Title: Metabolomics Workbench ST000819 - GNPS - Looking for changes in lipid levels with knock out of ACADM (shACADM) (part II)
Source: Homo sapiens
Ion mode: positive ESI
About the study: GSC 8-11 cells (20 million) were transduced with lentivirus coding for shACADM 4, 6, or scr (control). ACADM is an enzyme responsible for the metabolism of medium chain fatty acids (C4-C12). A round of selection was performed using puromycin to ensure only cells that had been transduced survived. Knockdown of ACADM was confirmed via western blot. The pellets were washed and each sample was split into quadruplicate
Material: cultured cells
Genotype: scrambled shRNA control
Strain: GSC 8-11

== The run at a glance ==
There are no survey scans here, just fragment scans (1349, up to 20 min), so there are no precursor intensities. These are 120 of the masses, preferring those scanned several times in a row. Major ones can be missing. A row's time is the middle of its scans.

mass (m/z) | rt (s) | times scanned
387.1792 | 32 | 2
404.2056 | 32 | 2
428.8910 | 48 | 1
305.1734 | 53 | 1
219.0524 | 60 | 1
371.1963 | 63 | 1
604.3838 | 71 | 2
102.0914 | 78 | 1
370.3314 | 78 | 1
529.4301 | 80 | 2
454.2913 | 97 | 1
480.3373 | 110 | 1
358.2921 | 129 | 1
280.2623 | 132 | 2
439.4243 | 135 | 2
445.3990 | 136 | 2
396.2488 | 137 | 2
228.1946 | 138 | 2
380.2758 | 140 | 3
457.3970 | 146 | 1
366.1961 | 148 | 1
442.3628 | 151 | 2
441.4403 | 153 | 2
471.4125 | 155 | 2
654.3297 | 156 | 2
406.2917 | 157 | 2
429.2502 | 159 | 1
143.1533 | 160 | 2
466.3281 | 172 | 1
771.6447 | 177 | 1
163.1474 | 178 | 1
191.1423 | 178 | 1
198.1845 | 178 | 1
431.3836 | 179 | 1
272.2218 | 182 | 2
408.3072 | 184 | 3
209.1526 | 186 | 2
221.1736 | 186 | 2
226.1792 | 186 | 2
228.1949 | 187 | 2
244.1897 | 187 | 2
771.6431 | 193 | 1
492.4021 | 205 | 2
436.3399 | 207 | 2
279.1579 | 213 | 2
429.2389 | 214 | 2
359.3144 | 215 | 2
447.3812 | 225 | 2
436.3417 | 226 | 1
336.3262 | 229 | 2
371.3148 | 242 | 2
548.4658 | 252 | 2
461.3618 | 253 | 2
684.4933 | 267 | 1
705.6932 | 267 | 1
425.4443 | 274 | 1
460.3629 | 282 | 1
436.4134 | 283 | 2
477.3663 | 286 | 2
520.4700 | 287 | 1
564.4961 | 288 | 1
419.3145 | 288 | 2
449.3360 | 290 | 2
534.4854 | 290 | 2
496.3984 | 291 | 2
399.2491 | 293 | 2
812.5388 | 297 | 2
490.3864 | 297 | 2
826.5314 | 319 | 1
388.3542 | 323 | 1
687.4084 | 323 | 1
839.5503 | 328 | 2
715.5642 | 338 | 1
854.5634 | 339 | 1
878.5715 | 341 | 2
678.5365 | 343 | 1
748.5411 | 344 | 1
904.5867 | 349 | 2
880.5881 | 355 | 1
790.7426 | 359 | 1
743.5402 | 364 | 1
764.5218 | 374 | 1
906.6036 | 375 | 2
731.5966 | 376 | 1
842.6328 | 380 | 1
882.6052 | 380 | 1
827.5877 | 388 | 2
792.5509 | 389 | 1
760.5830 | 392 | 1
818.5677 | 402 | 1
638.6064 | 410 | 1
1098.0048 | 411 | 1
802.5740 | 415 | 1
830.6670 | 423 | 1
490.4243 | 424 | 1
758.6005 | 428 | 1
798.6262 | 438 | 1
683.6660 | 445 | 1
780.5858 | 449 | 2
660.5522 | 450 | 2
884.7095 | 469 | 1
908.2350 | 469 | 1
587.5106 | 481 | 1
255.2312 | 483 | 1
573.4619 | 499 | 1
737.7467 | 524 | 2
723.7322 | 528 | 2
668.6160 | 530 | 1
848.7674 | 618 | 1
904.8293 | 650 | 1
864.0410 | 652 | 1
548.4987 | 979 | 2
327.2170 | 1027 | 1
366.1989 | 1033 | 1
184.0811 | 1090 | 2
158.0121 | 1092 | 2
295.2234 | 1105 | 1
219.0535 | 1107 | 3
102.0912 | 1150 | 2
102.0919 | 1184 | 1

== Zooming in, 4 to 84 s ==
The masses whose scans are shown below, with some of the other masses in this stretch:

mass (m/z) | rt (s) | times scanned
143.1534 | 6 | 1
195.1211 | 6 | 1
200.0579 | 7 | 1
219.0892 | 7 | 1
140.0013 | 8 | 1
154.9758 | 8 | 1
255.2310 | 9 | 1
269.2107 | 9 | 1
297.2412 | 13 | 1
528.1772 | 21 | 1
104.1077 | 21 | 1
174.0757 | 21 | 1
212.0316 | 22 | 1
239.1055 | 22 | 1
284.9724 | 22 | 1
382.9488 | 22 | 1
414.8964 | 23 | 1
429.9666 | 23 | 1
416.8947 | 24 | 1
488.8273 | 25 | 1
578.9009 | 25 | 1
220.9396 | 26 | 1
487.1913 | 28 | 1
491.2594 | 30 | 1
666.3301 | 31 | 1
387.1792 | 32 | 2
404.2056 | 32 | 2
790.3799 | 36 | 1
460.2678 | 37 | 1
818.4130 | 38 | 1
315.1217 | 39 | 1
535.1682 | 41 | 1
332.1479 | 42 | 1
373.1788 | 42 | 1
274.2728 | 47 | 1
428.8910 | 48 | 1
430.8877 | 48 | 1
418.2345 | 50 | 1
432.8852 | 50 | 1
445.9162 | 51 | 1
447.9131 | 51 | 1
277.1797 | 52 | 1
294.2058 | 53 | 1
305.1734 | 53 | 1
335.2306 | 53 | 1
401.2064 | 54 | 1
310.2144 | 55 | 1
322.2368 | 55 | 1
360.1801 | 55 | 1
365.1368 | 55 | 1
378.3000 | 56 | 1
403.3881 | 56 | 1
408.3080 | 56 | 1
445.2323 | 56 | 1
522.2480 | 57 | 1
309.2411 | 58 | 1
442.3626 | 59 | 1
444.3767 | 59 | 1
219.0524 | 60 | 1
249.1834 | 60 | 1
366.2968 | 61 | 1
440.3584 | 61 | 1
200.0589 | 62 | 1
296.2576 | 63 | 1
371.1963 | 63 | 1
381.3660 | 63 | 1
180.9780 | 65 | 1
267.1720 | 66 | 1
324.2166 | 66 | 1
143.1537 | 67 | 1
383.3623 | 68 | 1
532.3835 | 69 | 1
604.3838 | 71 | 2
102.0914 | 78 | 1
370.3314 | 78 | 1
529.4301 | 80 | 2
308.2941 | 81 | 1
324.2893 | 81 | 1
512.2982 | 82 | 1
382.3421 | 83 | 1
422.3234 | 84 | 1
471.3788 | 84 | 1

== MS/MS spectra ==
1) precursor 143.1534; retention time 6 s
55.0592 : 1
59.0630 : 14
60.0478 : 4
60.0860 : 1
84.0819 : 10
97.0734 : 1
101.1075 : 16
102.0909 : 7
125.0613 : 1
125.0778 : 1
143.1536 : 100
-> Ion formula probably C8H19N2+. This spectrum alone may not be enough to confirm it.

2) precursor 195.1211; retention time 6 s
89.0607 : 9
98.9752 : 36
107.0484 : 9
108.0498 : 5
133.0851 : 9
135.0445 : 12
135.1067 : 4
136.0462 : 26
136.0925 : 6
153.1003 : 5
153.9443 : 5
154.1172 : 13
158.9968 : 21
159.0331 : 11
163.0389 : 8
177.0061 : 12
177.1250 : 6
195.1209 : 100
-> Not annotated.

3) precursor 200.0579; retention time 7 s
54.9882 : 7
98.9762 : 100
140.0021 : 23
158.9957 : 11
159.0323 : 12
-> Reads as calcium adduct ion (CaC7H14NO3+).

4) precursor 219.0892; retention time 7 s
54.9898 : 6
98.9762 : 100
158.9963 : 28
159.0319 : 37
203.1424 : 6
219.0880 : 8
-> Likely metal adduct ion.

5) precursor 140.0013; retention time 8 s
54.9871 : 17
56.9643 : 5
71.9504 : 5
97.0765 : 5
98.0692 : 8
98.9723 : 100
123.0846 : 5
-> Likely inorganic or metal-containing ion.

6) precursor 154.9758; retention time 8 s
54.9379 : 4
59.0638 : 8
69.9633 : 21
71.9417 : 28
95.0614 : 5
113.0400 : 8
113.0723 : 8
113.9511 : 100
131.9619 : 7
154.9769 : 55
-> Likely inorganic or metal-containing ion.

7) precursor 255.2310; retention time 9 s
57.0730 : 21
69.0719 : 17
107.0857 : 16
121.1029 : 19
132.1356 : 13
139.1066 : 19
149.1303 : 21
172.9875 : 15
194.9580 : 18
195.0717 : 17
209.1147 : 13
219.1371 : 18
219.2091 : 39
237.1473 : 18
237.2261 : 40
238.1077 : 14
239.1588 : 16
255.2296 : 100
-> Ion formula probably C16H31O2+.

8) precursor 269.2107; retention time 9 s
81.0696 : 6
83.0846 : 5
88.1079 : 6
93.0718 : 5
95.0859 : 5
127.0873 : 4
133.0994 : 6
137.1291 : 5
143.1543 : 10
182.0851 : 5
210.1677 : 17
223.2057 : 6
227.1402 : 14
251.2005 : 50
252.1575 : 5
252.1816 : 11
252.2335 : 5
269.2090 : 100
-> The ion is C16H29O3+.

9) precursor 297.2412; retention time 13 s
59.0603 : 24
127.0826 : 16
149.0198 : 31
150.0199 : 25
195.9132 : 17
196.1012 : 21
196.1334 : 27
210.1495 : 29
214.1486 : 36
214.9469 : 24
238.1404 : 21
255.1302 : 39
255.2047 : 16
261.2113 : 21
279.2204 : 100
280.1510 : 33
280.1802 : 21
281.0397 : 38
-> Ion formula probably C18H33O3+. This scan alone may not settle the call.

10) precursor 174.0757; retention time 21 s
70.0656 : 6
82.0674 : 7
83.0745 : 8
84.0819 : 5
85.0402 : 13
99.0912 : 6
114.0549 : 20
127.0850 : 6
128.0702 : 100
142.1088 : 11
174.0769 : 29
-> Ion formula probably C7H12NO4+. This spectrum alone may not be enough to confirm it.
Annotated peaks:
174.0769 C7H12NO4+ precursor
128.0702 C6H10NO2+
114.0549 C5H8NO2+
70.0656 C4H8N+

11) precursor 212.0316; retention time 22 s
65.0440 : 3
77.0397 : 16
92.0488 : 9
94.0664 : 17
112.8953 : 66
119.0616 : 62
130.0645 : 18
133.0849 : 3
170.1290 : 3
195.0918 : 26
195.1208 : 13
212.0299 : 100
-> By mass alone: 92.0488 C6H6N+.

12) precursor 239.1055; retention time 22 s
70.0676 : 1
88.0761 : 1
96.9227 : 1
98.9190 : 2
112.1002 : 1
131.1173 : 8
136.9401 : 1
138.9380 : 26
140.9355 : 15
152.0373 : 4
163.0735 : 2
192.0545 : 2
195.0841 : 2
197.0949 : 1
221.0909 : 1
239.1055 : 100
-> The ion is C8H19N2O4S+.

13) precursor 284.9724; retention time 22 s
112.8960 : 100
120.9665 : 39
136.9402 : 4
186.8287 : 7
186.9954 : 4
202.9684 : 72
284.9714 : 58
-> Likely inorganic or metal-containing ion.

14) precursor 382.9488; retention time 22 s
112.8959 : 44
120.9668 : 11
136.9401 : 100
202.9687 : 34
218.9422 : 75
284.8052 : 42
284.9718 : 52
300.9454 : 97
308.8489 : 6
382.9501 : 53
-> Likely inorganic or metal-containing ion.

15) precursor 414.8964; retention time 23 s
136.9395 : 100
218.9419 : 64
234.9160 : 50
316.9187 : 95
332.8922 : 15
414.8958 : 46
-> Likely inorganic or metal-containing ion.

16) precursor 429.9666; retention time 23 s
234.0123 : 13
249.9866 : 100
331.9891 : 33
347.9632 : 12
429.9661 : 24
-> Mass differences fit H3PO4 to 331.9891. Ranked ion formulas (unconfirmed): C9H10N3O13P2+, score 0.11.

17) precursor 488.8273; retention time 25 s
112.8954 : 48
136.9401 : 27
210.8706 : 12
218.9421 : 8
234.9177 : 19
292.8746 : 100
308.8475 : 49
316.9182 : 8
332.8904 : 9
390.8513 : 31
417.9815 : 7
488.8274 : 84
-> Likely inorganic or metal-containing ion.

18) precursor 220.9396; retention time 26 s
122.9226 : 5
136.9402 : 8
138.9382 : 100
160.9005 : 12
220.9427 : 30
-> Likely inorganic or metal-containing ion.

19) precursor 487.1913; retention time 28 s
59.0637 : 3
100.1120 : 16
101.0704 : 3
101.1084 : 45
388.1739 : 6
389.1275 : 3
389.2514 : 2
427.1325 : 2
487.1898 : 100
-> By mass alone: 101.0704 C4H9N2O+, 100.1120 C6H14N+.

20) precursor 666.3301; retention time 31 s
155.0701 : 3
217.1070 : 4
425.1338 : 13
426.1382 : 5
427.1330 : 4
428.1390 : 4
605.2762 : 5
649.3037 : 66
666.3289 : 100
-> Ion formula probably C30H52NO15+. This spectrum alone may not be enough to confirm it.
Annotated peaks:
666.3289 C30H52NO15+ precursor
649.3037 C30H49O15+
605.2762 C28H45O14+
428.1390 C15H26NO13+
217.1070 C10H17O5+
155.0701 C8H11O3+
Ranked candidates for C30H48O15 [M+NH4]+:
O=C1CCCCC(=O)OCCOCCOC(=O)CCCCC(=O)OCCOCCOC(=O)CCCCC(=O)OCCOCCO1 (in silico): 0.11
none of these: 0.89

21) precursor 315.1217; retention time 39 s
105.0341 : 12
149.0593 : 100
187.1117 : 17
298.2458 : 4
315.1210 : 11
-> [M+H]+ of C18H18O5, probably Diethylene glycol dibenzoate, O=C(OCCOCCOC(=O)c1ccccc1)c1ccccc1. Likely class: Benzene and substituted derivatives.
Annotated peaks:
315.1210 C18H19O5+ precursor
187.1117 C13H15O+
149.0593 C9H9O2+ (piece *CCOC(=O)c1ccccc1)
105.0341 C7H5O+ benzoyl
Ranked candidates for C18H18O5 [M+H]+:
Diethylene glycol dibenzoate, O=C(OCCOCCOC(=O)c1ccccc1)c1ccccc1: 0.86
none of these: 0.14

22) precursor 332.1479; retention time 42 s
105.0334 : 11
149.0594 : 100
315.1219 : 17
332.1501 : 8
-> Appears at about the same time as scan 21, and the two masses fit one molecule, C18H18O5, as [M+H]+ there and [M+NH4]+ here. [M+NH4]+ of C18H18O5, probably Diethylene glycol dibenzoate, O=C(OCCOCCOC(=O)c1ccccc1)c1ccccc1. Likely class: Benzene and substituted derivatives.
Annotated peaks:
332.1501 C18H22NO5+ precursor
315.1219 C18H19O5+
149.0594 C9H9O2+ (piece *CCOC(=O)c1ccccc1)
105.0334 C7H5O+ benzoyl
Ranked candidates for C18H18O5 [M+NH4]+:
Diethylene glycol dibenzoate, O=C(OCCOCCOC(=O)c1ccccc1)c1ccccc1: 0.87
none of these: 0.13

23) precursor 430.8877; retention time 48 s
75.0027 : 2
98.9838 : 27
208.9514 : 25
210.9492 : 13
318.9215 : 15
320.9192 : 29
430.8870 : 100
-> Likely inorganic or metal-containing ion.

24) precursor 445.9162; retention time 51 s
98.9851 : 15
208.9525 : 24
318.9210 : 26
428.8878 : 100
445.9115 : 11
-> [M+NH4]+ of C9H15Cl6O4P, probably Tris(1,3-dichloro-2-propyl) phosphate, O=P(OC(CCl)CCl)(OC(CCl)CCl)OC(CCl)CCl. Likely class: Organic phosphoric acids and derivatives.
Annotated peaks:
445.9115 C9H19Cl6NO4P+ precursor
428.8878 C9H16Cl6O4P+
208.9525 C3H8Cl2O4P+
Ranked candidates for C9H15Cl6O4P [M+NH4]+:
Tris(1,3-dichloro-2-propyl) phosphate, O=P(OC(CCl)CCl)(OC(CCl)CCl)OC(CCl)CCl: 0.74
tris(2,3-dichloropropyl) phosphate, O=P(OCC(Cl)CCl)(OCC(Cl)CCl)OCC(Cl)CCl: 0.07
none of these: 0.19

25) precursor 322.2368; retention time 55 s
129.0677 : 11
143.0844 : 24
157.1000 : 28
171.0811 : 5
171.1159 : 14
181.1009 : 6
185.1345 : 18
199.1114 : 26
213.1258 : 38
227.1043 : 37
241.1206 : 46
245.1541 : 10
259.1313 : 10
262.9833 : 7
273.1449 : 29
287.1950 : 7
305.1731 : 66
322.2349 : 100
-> Ion formula probably C19H32NO3+. Some main peaks are unassigned, so the spectrum may be mixed.

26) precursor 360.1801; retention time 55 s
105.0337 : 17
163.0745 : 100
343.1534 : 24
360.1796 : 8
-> Tentatively Di(propylene glycol) dibenzoate, CC(COCC(C)OC(=O)c1ccccc1)OC(=O)c1ccccc1 or a related isomer (C20H22O5, [M+NH4]+).
Annotated peaks:
360.1796 C20H26NO5+ precursor
343.1534 C20H23O5+
163.0745 C10H11O2+
105.0337 C7H5O+
Ranked candidates for C20H22O5 [M+NH4]+:
Di(propylene glycol) dibenzoate, CC(COCC(C)OC(=O)c1ccccc1)OC(=O)c1ccccc1: 0.40
3-(3-benzoyloxypropoxy)propyl benzoate, O=C(OCCCOCCCOC(=O)c1ccccc1)c1ccccc1: 0.08
2-(2-benzoyloxypropoxy)propyl benzoate, CC(COC(=O)c1ccccc1)OCC(C)OC(=O)c1ccccc1: 0.04
2-(1-benzoyloxypropan-2-yloxy)propyl benzoate, CC(COC(=O)c1ccccc1)OC(C)COC(=O)c1ccccc1: 0.03
none of these: 0.45

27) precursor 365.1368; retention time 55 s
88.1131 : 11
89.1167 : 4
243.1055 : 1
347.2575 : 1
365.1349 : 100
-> Elutes with scan 26, and the two masses fit one molecule, C20H22O5, as [M+NH4]+ there and [M+Na]+ here. The ion is then C20H22NaO5+.

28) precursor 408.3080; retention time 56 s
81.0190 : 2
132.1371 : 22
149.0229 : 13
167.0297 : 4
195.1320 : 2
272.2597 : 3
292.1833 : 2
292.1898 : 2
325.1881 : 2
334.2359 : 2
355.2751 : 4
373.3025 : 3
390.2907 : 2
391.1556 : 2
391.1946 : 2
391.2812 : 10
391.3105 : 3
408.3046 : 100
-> Mass differences fit NH3 to 391.2812. By mass alone: 132.1371 C7H18NO+.

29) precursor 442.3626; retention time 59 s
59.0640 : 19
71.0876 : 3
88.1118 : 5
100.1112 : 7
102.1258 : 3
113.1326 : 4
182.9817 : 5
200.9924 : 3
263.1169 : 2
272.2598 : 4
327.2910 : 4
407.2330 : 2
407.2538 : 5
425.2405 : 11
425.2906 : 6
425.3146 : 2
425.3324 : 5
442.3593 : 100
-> By mass alone: 113.1326 C8H17+, 100.1112 C6H14N+, 88.1118 C5H14N+.

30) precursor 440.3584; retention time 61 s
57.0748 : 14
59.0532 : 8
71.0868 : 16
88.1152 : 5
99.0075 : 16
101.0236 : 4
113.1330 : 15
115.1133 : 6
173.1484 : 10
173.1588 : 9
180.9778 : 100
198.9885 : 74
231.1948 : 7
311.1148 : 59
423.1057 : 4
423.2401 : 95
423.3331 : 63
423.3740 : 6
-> Mass differences fit NH3 to 423.3331. By mass alone: 113.1330 C8H17+, 99.0075 C4H3O3+.

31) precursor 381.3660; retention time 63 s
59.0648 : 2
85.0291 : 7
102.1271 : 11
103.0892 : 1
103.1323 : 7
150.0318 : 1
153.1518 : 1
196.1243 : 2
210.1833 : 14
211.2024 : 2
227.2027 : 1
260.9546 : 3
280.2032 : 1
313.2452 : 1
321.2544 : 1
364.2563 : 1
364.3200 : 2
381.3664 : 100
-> By mass alone: 102.1271 C6H16N+, 85.0291 C4H5O2+.

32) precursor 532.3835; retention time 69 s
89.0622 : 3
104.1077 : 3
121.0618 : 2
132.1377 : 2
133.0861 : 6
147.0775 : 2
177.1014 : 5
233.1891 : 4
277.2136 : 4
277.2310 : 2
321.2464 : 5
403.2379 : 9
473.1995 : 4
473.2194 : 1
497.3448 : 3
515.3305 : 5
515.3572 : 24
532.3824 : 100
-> Mass differences fit NH3 to 515.3572, H2O + NH3 to 497.3448. By mass alone: 133.0861 C6H13O3+, 132.1377 C7H18NO+. Possible markers: 133.0861 (polyethylene glycol unit).

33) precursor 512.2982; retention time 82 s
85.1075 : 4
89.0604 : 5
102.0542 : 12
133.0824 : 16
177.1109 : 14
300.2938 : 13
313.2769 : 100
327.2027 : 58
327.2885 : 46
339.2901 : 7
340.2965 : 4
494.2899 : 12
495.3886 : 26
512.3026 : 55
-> Mass differences fit H2O to 494.2899. Ranked ion formulas (unconfirmed): C30H42NO6+, score 0.87. Under C30H42NO6+: fragment formulas: 494.2899 C30H40NO5+, 102.0542 C4H8NO2+.

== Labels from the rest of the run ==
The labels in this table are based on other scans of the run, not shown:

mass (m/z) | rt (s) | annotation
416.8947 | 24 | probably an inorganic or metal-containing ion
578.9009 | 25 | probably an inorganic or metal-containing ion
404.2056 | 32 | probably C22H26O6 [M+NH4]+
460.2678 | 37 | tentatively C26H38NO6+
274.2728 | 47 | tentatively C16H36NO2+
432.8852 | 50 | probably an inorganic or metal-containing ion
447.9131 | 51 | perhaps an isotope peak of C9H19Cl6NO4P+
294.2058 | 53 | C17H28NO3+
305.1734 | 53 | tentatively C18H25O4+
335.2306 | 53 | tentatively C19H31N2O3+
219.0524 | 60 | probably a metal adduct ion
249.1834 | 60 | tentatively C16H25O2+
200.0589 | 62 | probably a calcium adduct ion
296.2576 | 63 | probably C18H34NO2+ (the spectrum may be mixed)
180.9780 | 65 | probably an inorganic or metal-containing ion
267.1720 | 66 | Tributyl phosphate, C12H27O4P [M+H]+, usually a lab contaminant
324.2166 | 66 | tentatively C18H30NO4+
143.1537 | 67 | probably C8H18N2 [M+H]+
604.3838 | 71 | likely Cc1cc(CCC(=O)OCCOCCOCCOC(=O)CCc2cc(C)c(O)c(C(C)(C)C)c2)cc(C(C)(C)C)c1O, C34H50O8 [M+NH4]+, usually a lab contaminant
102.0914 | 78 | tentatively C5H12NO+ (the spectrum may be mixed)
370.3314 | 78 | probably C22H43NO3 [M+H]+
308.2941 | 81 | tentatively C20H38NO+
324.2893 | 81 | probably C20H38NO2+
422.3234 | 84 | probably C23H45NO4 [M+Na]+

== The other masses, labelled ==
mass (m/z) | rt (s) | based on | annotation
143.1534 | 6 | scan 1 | tentatively C8H19N2+
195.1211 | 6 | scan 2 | unknown
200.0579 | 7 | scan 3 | probably a calcium adduct ion
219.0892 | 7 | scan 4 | probably a metal adduct ion
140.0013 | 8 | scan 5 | probably an inorganic or metal-containing ion
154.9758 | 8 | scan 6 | probably an inorganic or metal-containing ion
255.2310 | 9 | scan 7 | tentatively C16H31O2+
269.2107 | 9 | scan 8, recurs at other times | probably C16H29O3+ (perhaps background, or a peak's tail)
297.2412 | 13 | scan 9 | tentatively C18H33O3+
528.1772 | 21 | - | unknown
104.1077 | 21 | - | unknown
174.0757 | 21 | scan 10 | tentatively C7H12NO4+
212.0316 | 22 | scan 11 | unknown
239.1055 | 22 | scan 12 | probably C8H19N2O4S+
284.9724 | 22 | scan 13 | probably an inorganic or metal-containing ion
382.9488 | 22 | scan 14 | probably an inorganic or metal-containing ion
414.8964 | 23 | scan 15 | probably an inorganic or metal-containing ion
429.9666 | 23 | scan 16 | unknown
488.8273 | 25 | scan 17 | probably an inorganic or metal-containing ion
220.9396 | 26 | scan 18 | probably an inorganic or metal-containing ion
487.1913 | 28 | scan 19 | unknown
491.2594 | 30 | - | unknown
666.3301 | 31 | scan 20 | tentatively C30H52NO15+
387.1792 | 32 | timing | probably [M+H]+ of the molecule that gives 404.2056 (C22H26O6)
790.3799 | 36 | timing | probably [2M+NH4]+ of the molecule that gives 404.2056 (C22H26O6)
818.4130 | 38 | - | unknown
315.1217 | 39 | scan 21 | likely Diethylene glycol dibenzoate, C18H18O5 [M+H]+, usually a lab contaminant
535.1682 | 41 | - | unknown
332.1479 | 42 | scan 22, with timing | probably [M+NH4]+ of the molecule that gives 315.1217 (likely Diethylene glycol dibenzoate), usually a lab contaminant
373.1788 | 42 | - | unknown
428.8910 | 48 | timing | probably [M+H]+ of the molecule that gives 445.9162 (likely Tris(1,3-dichloro-2-propyl) phosphate), usually a lab contaminant
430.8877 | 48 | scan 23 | probably an inorganic or metal-containing ion
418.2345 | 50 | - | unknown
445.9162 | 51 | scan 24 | likely Tris(1,3-dichloro-2-propyl) phosphate, C9H15Cl6O4P [M+NH4]+, usually a lab contaminant
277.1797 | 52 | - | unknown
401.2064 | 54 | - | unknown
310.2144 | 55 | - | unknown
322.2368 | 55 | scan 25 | tentatively C19H32NO3+ (the spectrum may be mixed)
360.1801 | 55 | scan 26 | tentatively Di(propylene glycol) dibenzoate or an isomer, C20H22O5 [M+NH4]+, usually a lab contaminant
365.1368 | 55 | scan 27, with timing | probably [M+Na]+ of the molecule that gives 360.1801 (tentatively Di(propylene glycol) dibenzoate or an isomer), usually a lab contaminant
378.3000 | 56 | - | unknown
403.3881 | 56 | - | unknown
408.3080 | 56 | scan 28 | unknown
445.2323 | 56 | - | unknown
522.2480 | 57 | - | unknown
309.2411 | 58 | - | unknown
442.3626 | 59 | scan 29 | unknown
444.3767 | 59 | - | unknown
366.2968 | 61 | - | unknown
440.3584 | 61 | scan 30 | unknown
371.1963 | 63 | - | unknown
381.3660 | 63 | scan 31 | unknown
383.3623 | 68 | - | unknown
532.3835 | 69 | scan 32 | unknown
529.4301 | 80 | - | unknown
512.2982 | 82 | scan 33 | unknown
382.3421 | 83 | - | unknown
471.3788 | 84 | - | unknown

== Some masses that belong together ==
- At 32 s, 3 masses probably come from one molecule, C22H26O6: 404.2056 [M+NH4]+, 387.1792 [M+H]+ and 790.3799 [2M+NH4]+.
- At 39 s, 2 masses probably come from one molecule, likely Diethylene glycol dibenzoate (C18H18O5), usually a lab contaminant: 315.1217 [M+H]+ and 332.1479 [M+NH4]+.
- At 51 s, 2 masses probably come from one molecule, likely Tris(1,3-dichloro-2-propyl) phosphate (C9H15Cl6O4P), usually a lab contaminant: 445.9162 [M+NH4]+ and 428.8910 [M+H]+.
- At 55 s, 2 masses probably come from one molecule, tentatively Di(propylene glycol) dibenzoate or an isomer (C20H22O5), usually a lab contaminant: 360.1801 [M+NH4]+ and 365.1368 [M+Na]+.